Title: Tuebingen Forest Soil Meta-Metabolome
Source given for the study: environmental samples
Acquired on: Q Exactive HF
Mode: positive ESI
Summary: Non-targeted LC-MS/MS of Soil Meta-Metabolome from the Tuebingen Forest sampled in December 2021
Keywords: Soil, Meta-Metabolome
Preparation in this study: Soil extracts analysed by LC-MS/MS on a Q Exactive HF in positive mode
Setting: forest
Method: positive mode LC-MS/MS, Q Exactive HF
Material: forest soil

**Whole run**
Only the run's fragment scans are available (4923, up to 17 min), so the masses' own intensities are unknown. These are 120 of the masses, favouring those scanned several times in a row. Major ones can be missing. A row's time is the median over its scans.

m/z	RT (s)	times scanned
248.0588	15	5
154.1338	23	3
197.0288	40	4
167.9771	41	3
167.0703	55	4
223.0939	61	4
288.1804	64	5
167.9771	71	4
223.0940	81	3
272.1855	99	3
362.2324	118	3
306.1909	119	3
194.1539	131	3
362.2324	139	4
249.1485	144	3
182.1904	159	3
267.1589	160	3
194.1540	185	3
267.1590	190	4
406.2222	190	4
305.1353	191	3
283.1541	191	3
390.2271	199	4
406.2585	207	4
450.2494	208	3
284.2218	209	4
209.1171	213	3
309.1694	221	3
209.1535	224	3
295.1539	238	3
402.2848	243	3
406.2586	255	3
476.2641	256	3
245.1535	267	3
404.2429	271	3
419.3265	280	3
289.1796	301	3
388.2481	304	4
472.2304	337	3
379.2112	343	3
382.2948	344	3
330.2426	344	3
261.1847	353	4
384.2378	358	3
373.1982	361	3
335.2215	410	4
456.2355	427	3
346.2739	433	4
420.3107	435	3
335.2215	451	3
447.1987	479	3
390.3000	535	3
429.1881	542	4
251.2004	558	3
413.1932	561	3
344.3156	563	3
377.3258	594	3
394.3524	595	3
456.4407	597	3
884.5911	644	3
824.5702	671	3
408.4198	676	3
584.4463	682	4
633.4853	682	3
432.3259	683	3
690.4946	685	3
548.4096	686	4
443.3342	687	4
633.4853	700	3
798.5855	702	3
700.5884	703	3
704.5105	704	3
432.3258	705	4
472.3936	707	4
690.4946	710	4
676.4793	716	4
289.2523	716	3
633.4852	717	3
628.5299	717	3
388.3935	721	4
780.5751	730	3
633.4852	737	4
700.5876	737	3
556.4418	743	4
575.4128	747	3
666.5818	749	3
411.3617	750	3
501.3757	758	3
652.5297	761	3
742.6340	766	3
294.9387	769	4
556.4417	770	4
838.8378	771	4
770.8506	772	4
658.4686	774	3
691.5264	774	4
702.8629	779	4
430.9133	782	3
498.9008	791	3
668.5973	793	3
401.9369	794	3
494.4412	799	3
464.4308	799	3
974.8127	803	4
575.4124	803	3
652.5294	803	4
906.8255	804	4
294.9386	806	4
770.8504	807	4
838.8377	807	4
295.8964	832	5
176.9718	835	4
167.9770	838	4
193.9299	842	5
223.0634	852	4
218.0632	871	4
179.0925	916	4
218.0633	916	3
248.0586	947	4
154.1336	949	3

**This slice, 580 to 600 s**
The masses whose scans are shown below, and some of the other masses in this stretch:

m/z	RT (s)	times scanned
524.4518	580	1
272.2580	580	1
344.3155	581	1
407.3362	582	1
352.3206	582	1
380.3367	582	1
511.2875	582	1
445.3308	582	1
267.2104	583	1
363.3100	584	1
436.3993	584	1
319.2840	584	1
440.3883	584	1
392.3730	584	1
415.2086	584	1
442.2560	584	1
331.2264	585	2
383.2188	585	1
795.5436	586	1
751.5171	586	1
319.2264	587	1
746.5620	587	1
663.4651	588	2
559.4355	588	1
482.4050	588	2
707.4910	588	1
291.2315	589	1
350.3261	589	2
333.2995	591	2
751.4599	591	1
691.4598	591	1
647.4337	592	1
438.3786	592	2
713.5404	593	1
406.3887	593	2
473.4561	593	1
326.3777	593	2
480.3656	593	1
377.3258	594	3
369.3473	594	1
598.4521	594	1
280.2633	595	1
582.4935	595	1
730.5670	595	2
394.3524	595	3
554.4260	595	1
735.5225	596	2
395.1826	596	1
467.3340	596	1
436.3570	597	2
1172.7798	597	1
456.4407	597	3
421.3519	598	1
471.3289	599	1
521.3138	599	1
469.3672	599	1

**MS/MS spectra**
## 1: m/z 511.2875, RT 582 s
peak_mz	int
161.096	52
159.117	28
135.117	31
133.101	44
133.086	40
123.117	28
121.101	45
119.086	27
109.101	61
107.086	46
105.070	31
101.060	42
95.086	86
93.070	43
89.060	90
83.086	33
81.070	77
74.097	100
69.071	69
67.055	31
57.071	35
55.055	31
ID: Small ions: 161.096 C11H13O+, 119.086 C9H11+, 109.101 C8H13+, 107.086 C8H11+, 105.070 C8H9+, 101.060 C5H9O2+, 95.086 C7H11+, 93.070 C7H9+, 89.060 C4H9O2+, 83.086 C6H11+, 81.070 C6H9+, 74.097 C4H12N+. No confident formula. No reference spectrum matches.

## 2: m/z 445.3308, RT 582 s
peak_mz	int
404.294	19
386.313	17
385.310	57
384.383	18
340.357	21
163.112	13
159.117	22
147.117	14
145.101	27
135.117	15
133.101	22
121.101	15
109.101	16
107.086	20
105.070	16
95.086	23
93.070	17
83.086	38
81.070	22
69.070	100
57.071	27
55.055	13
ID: C28H45O4+; most likely C28H44O4 as [M+H]+. No structure assigned. (p = 0.76).
Annotated peaks:
55.055 C4H7+
57.071 C4H9+
69.070 C5H9+
81.070 C6H9+
83.086 C6H11+
93.070 C7H9+
95.086 C7H11+
105.070 C8H9+
107.086 C8H11+
109.101 C8H13+
163.112 C11H15O+
385.310 C26H41O2+
Structure candidates for C28H44O4 [M+H]+, most likely first:
CC(C)C(C)C=CC(C)C1CCC2C1(C)CCC1C23OOC2(CC(O)CCC12C)C1OC13 0.13
CC(C)C(C)C=CC(C)C1CCC2C1(C)CCC1C23OOC2(C=C3O)CC(O)CCC12C 0.05
not listed 0.82

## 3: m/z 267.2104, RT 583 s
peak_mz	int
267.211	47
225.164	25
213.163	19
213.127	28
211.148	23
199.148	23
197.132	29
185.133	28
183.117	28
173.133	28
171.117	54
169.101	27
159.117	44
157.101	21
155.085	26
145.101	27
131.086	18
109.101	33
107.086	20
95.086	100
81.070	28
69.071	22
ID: Composition C20H27+; not identified further. (p = 1.00).
Annotated peaks:
69.071 C5H9+
81.070 C6H9+
95.086 C7H11+
107.086 C8H11+
109.101 C8H13+
155.085 C12H11+
169.101 C13H13+
183.117 C14H15+
185.133 C14H17+
197.132 C15H17+
199.148 C15H19+
211.148 C16H19+
213.163 C16H21+
225.164 C17H21+
267.211 precursor

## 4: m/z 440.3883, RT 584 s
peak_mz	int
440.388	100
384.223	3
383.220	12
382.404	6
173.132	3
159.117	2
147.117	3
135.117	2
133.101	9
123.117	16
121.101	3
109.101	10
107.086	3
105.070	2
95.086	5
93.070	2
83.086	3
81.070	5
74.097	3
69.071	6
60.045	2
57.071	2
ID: Tentative composition C30H50NO+. (p = 0.60).
Annotated peaks:
57.071 C4H9+
60.045 C2H6NO+
69.071 C5H9+
74.097 C4H12N+
81.070 C6H9+
83.086 C6H11+
93.070 C7H9+
95.086 C7H11+
105.070 C8H9+
107.086 C8H11+
109.101 C8H13+
440.388 precursor
Structure candidates for C30H49NO [M+H]+, most likely first:
C=C(C)C1CCC2(C)CCC3(C)C(CCC4C5(C)CCC(=NO)C(C)(C)C5CCC43C)C12 0.10
CC(C)=CCC=C(C)C1CCC2(C)C1CCC1C3(C)CCC(=O)NC(C)(C)C3CCC12C 0.04
not listed 0.86

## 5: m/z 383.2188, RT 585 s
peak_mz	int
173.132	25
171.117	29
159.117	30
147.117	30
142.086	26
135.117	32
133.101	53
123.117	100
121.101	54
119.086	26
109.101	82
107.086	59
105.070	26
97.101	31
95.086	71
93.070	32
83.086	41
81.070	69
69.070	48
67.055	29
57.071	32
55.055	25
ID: Tentative composition C22H32NaO4+. (p = 0.65).
Annotated peaks:
55.055 C4H7+
57.071 C4H9+
67.055 C5H7+
69.070 C5H9+
81.070 C6H9+
83.086 C6H11+
93.070 C7H9+
95.086 C7H11+
97.101 C7H13+
105.070 C8H9+
107.086 C8H11+
109.101 C8H13+
119.086 C9H11+

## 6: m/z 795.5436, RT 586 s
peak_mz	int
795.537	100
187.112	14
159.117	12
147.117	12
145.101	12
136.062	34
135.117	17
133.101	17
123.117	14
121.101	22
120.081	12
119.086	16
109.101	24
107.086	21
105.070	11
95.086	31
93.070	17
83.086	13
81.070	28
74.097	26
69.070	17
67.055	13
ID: Small ions: 136.062 C5H6N5+, 120.081 C8H10N+, 119.086 C9H11+, 109.101 C8H13+, 107.086 C8H11+, 105.070 C8H9+, 95.086 C7H11+, 93.070 C7H9+, 83.086 C6H11+, 81.070 C6H9+, 74.097 C4H12N+. No confident formula. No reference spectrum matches.

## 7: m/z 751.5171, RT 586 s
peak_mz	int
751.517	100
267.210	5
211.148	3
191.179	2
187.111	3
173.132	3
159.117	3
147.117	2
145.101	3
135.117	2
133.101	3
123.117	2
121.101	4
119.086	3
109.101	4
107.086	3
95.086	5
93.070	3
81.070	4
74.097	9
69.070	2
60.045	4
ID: Tentative composition C37H76NaO13+. Another ion of the same compound would help confirm this. (p = 0.59).
Annotated peaks:
69.070 C5H9+
81.070 C6H9+
93.070 C7H9+
95.086 C7H11+
107.086 C8H11+
109.101 C8H13+
119.086 C9H11+
187.111 C13H15O+
191.179 C14H23+
211.148 C16H19+
751.517 precursor

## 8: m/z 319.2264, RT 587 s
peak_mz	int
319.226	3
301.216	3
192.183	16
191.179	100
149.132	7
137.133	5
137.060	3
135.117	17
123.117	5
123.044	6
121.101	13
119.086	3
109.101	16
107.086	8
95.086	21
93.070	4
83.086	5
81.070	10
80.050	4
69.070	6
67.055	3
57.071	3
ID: Composition C20H31O3+; not identified further. (p = 1.00).
Annotated peaks:
69.070 C5H9+
81.070 C6H9+
83.086 C6H11+
95.086 C7H11+
107.086 C8H11+
109.101 C8H13+
123.044 C7H7O2+
137.133 C10H17+
149.132 C11H17+
191.179 C14H23+
319.226 precursor

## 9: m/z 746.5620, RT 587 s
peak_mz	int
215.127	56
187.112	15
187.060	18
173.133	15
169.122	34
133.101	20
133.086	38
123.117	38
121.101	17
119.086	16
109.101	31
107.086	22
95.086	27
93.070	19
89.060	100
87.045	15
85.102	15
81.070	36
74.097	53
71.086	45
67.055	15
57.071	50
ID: Tentative composition C37H80NO13+. A better scan would help confirm this. (p = 0.88).
Annotated peaks:
57.071 C4H9+
67.055 C5H7+
71.086 C5H11+
81.070 C6H9+
85.102 C6H13+
87.045 C4H7O2+
89.060 C4H9O2+
93.070 C7H9+
95.086 C7H11+
107.086 C8H11+
109.101 C8H13+
119.086 C9H11+
169.122 C10H17O2+
187.060 C8H11O5+
187.112 C13H15O+
215.127 C11H19O4+

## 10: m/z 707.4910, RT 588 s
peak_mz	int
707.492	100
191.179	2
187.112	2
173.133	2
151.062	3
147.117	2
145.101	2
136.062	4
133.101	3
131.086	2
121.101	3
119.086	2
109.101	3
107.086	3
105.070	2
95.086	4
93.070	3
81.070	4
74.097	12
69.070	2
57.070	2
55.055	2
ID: Tentative composition C35H72NaO12+. Another ion of the same compound would help confirm this. (p = 0.56).
Annotated peaks:
55.055 C4H7+
57.070 C4H9+
69.070 C5H9+
81.070 C6H9+
93.070 C7H9+
95.086 C7H11+
105.070 C8H9+
107.086 C8H11+
109.101 C8H13+
119.086 C9H11+
187.112 C13H15O+
191.179 C14H23+
707.492 precursor

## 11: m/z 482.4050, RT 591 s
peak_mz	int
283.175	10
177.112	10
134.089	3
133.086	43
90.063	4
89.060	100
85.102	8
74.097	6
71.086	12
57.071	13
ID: C25H56NO7+; most likely C25H52O7 as [M+NH4]+. No structure assigned. (p = 0.93). Class: Organooxygen compounds.
Annotated peaks:
57.071 C4H9+
71.086 C5H11+
85.102 C6H13+
283.175 C12H27O7+
Structure candidates for C25H52O7 [M+NH4]+, most likely first:
CCCCCCCCCCCCCOCCOCCOCCOCCOCCOCCO 0.21
CCCCCCCCCCCC(C)OCCOCCOCCOCCOCCOCCO (in silico) 0.12
CC(C)CCCCCCCCCCOCCOCCOCCOCCOCCOCCO 0.03
not listed 0.64

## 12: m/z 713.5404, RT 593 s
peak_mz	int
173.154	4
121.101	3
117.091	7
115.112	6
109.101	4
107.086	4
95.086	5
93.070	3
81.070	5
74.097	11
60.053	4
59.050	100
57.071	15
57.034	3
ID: Tentative composition C37H77O12+. (p = 0.65).
Annotated peaks:
57.071 C4H9+
59.050 C3H7O+
81.070 C6H9+
95.086 C7H11+
115.112 C7H15O+
117.091 C6H13O2+
173.154 C10H21O2+
Structure candidates for C37H76O12 [M+H]+, most likely first:
CCCCOCC(C)OCC(C)OCC(C)OCC(C)OCC(C)OCC(C)OCC(C)OCC(C)OCC(C)OCC(C)OCC(C)O 0.37
CCCCOC(C)COC(C)COC(C)COC(C)COC(C)COC(C)COC(C)COC(C)COC(C)COC(C)COC(C)CO 0.13
not listed 0.50

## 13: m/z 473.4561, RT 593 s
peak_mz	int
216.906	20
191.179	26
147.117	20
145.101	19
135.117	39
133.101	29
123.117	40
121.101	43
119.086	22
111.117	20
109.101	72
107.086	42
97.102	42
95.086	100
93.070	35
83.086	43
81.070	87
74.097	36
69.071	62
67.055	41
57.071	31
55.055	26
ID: C29H61O4+; most likely C29H60O4 as [M+H]+. No structure assigned. (p = 0.92). Class: Fatty Acyls. A better scan would help confirm this.
Annotated peaks:
55.055 C4H7+
57.071 C4H9+
67.055 C5H7+
69.071 C5H9+
81.070 C6H9+
83.086 C6H11+
93.070 C7H9+
95.086 C7H11+
97.102 C7H13+
107.086 C8H11+
109.101 C8H13+
111.117 C8H15+
119.086 C9H11+
191.179 C14H23+

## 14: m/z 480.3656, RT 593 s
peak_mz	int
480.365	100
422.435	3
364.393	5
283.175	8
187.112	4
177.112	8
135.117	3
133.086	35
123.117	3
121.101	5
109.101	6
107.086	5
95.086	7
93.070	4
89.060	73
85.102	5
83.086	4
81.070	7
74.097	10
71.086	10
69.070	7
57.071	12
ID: Small ions: 109.101 C8H13+, 107.086 C8H11+, 95.086 C7H11+, 93.070 C7H9+, 89.060 C4H9O2+, 85.102 C6H13+, 83.086 C6H11+, 81.070 C6H9+, 74.097 C4H12N+, 69.070 C5H9+. No confident formula. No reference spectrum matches.

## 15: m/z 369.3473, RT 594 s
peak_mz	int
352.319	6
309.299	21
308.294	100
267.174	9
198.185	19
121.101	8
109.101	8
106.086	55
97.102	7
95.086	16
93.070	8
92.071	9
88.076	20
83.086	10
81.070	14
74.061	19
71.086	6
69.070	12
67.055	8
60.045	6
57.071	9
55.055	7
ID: Tentative composition C22H45N2O2+. Another ion of the same compound would help confirm this. (p = 0.61).
Annotated peaks:
55.055 C4H7+
57.071 C4H9+
60.045 C2H6NO+
67.055 C5H7+
69.070 C5H9+
71.086 C5H11+
74.061 C3H8NO+
81.070 C6H9+
83.086 C6H11+
88.076 C4H10NO+
92.071 C3H10NO2+
93.070 C7H9+
95.086 C7H11+
97.102 C7H13+
106.086 C4H12NO2+
109.101 C8H13+
198.185 C12H24NO+

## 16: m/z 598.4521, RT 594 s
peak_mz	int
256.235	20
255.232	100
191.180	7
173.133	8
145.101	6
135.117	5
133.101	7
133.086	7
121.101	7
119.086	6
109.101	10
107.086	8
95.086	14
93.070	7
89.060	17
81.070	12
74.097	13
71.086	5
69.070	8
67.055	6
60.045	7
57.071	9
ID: Tentative composition C30H64NO10+. This spectrum alone may not be enough to confirm it. (p = 0.76).
Annotated peaks:
57.071 C4H9+
67.055 C5H7+
69.070 C5H9+
71.086 C5H11+
81.070 C6H9+
89.060 C4H9O2+
93.070 C7H9+
95.086 C7H11+
107.086 C8H11+
109.101 C8H13+
119.086 C9H11+
191.180 C14H23+
255.232 C16H31O2+

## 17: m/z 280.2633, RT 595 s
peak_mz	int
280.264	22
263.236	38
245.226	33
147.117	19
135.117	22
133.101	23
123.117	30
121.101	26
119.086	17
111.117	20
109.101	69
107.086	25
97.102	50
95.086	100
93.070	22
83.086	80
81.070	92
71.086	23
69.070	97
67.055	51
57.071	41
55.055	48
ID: A weak lead: FA 18:2 amide, C18H33NO, [M+H]+. (p = 0.66).
Annotated peaks:
55.055 C4H7+
57.071 C4H9+
67.055 C5H7+
69.070 C5H9+
71.086 C5H11+
81.070 C6H9+
83.086 C6H11+
93.070 C7H9+
95.086 C7H11+
97.102 C7H13+
107.086 C8H11+
109.101 C8H13+
111.117 C8H15+
119.086 C9H11+
245.226 C18H29+
263.236 C18H31O+
280.264 precursor

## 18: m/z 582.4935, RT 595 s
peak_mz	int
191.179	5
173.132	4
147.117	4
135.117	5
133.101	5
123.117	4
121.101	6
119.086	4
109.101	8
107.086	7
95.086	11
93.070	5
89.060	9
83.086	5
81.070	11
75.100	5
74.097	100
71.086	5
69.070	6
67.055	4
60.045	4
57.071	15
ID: Tentative composition C31H68NO8+. This spectrum alone may not be enough to confirm it. (p = 0.77).
Annotated peaks:
57.071 C4H9+
67.055 C5H7+
69.070 C5H9+
71.086 C5H11+
81.070 C6H9+
83.086 C6H11+
93.070 C7H9+
95.086 C7H11+
107.086 C8H11+
109.101 C8H13+
119.086 C9H11+
191.179 C14H23+

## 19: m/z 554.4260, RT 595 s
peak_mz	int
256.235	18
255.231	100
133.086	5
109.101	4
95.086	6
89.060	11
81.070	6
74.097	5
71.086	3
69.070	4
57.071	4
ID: [M+NH4]+ of C28H56O9; probably CCCCCCCCCCCCCC(=O)OCCOCCOCCOCCOCCOCCOCCO or a near isomer. (p = 0.72). Class: Fatty Acyls.
Annotated peaks:
57.071 C4H9+
81.070 C6H9+
89.060 C4H9O2+
95.086 C7H11+
255.231 C16H31O2+

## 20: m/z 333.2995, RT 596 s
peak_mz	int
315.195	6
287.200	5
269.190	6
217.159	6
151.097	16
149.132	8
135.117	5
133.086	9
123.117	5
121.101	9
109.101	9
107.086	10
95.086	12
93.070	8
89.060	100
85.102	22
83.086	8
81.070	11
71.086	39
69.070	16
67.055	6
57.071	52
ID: Tentatively 2-[2-(2-tridecoxyethoxy)ethoxy]ethanol, CCCCCCCCCCCCCOCCOCCOCCO or a related isomer (C19H40O4, [M+H]+). (p = 0.59). Class: Organooxygen compounds.
Annotated peaks:
57.071 C4H9+
67.055 C5H7+
69.070 C5H9+
71.086 C5H11+
81.070 C6H9+
83.086 C6H11+
85.102 C6H13+
93.070 C7H9+
95.086 C7H11+
107.086 C8H11+
109.101 C8H13+
149.132 C11H17+
151.097 C6H15O4+

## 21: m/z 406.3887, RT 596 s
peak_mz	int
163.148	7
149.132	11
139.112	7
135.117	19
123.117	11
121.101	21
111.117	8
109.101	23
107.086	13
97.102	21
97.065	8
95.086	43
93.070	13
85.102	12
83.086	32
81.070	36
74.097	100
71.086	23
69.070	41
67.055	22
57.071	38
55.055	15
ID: Tentative composition C23H52NO4+. A better scan would help confirm this. (p = 0.76).
Annotated peaks:
55.055 C4H7+
57.071 C4H9+
67.055 C5H7+
69.070 C5H9+
71.086 C5H11+
81.070 C6H9+
83.086 C6H11+
85.102 C6H13+
93.070 C7H9+
95.086 C7H11+
97.065 C6H9O+
97.102 C7H13+
107.086 C8H11+
109.101 C8H13+
111.117 C8H15+
139.112 C9H15O+
149.132 C11H17+
163.148 C12H19+

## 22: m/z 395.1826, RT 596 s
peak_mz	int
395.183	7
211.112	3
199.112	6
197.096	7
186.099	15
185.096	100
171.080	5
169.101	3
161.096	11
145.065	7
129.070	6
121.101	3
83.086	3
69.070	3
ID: C22H28NaO5+; most likely C22H28O5 as [M+Na]+. No structure assigned. (p = 0.78).
Annotated peaks:
129.070 C10H9+
145.065 C10H9O+
161.096 C11H13O+
171.080 C12H11O+
185.096 C13H13O+
197.096 C14H13O+
199.112 C14H15O+
395.183 precursor

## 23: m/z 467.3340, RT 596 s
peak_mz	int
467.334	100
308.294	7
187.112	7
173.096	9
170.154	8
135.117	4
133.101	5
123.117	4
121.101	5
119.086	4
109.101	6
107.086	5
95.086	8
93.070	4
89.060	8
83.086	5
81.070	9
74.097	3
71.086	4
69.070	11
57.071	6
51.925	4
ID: Small ions: 173.096 C12H13O+, 170.154 C10H20NO+, 119.086 C9H11+, 109.101 C8H13+, 107.086 C8H11+, 95.086 C7H11+, 93.070 C7H9+, 89.060 C4H9O2+, 83.086 C6H11+, 81.070 C6H9+, 74.097 C4H12N+, 71.086 C5H11+, 69.070 C5H9+. No confident formula. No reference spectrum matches.

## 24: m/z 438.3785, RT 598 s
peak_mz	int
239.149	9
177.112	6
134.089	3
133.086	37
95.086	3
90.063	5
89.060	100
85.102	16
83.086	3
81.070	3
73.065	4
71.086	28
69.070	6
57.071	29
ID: C23H52NO6+; most likely C23H48O6 as [M+NH4]+. No structure assigned. (p = 0.97).
Annotated peaks:
57.071 C4H9+
69.070 C5H9+
71.086 C5H11+
73.065 C4H9O+
85.102 C6H13+
239.149 C10H23O6+

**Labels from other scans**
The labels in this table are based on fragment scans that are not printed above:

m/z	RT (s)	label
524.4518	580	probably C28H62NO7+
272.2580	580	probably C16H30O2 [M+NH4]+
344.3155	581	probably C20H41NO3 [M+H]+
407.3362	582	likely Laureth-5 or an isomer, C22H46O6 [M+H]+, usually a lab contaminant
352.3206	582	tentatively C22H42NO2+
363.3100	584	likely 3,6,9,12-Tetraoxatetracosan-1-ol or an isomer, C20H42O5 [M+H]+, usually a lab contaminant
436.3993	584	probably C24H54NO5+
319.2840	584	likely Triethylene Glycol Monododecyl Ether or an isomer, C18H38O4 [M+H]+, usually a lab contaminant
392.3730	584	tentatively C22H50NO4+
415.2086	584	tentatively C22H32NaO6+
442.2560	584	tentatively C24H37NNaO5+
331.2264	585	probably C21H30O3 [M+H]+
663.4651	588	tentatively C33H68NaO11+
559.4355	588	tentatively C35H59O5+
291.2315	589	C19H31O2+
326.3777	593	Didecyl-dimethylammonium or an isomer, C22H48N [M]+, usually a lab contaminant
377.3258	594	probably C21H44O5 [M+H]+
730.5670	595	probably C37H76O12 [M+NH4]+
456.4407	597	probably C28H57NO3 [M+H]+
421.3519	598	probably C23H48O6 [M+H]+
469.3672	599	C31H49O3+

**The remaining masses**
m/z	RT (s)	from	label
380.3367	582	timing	probably [M+NH4]+ of the molecule that gives 363.3100 (likely 3,6,9,12-Tetraoxatetracosan-1-ol or an isomer), usually a lab contaminant
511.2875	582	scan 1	no label
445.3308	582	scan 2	probably C28H44O4 [M+H]+
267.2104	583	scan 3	C20H27+
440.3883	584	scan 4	tentatively C30H50NO+
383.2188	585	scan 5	tentatively C22H32NaO4+
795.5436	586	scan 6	no label
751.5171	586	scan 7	tentatively C37H76NaO13+
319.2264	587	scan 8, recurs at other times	C20H31O3+ (perhaps background, or a peak's tail)
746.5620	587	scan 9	tentatively C37H80NO13+
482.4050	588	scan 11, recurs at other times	probably C25H52O7 [M+NH4]+ (perhaps background, or a peak's tail)
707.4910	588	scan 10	tentatively C35H72NaO12+
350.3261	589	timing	probably [M+NH4]+ of the molecule that gives 333.2995 (tentatively 2-[2-(2-tridecoxyethoxy)ethoxy]ethanol or an isomer), usually a lab contaminant
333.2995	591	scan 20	tentatively 2-[2-(2-tridecoxyethoxy)ethoxy]ethanol or an isomer, C19H40O4 [M+H]+, usually a lab contaminant
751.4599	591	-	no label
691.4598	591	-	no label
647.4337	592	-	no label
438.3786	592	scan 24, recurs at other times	probably C23H48O6 [M+NH4]+ (perhaps background, or a peak's tail)
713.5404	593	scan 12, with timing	probably [M+H]+ of the molecule that gives 730.5670 (C37H76O12)
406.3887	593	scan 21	tentatively C23H52NO4+
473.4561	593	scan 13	probably C29H60O4 [M+H]+
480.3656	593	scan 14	no label
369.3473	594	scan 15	tentatively C22H45N2O2+
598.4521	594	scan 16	tentatively C30H64NO10+
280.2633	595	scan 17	tentatively FA 18:2 amide, C18H33NO [M+H]+
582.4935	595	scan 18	tentatively C31H68NO8+
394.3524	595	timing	probably [M+NH4]+ of the molecule that gives 377.3258 (C21H44O5)
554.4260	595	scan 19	likely CCCCCCCCCCCCCC(=O)OCCOCCOCCOCCOCCOCCOCCO or an isomer, C28H56O9 [M+NH4]+, usually a lab contaminant
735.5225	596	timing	probably [M+Na]+ of the molecule that gives 730.5670 (C37H76O12)
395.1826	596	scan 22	probably C22H28O5 [M+Na]+
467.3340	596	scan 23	no label
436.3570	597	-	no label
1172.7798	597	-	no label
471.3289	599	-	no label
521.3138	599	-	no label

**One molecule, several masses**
- At 584 s, 2 masses probably come from one molecule, likely 3,6,9,12-Tetraoxatetracosan-1-ol or an isomer (C20H42O5), usually a lab contaminant: 363.3100 [M+H]+ and 380.3367 [M+NH4]+.
- At 591 s, 2 masses probably come from one molecule, tentatively 2-[2-(2-tridecoxyethoxy)ethoxy]ethanol or an isomer (C19H40O4), usually a lab contaminant: 333.2995 [M+H]+ and 350.3261 [M+NH4]+.
- At 594 s, 2 masses probably come from one molecule, C21H44O5: 377.3258 [M+H]+ and 394.3524 [M+NH4]+.
- At 595 s, 3 masses probably come from one molecule, C37H76O12: 730.5670 [M+NH4]+, 713.5404 [M+H]+ and 735.5225 [M+Na]+.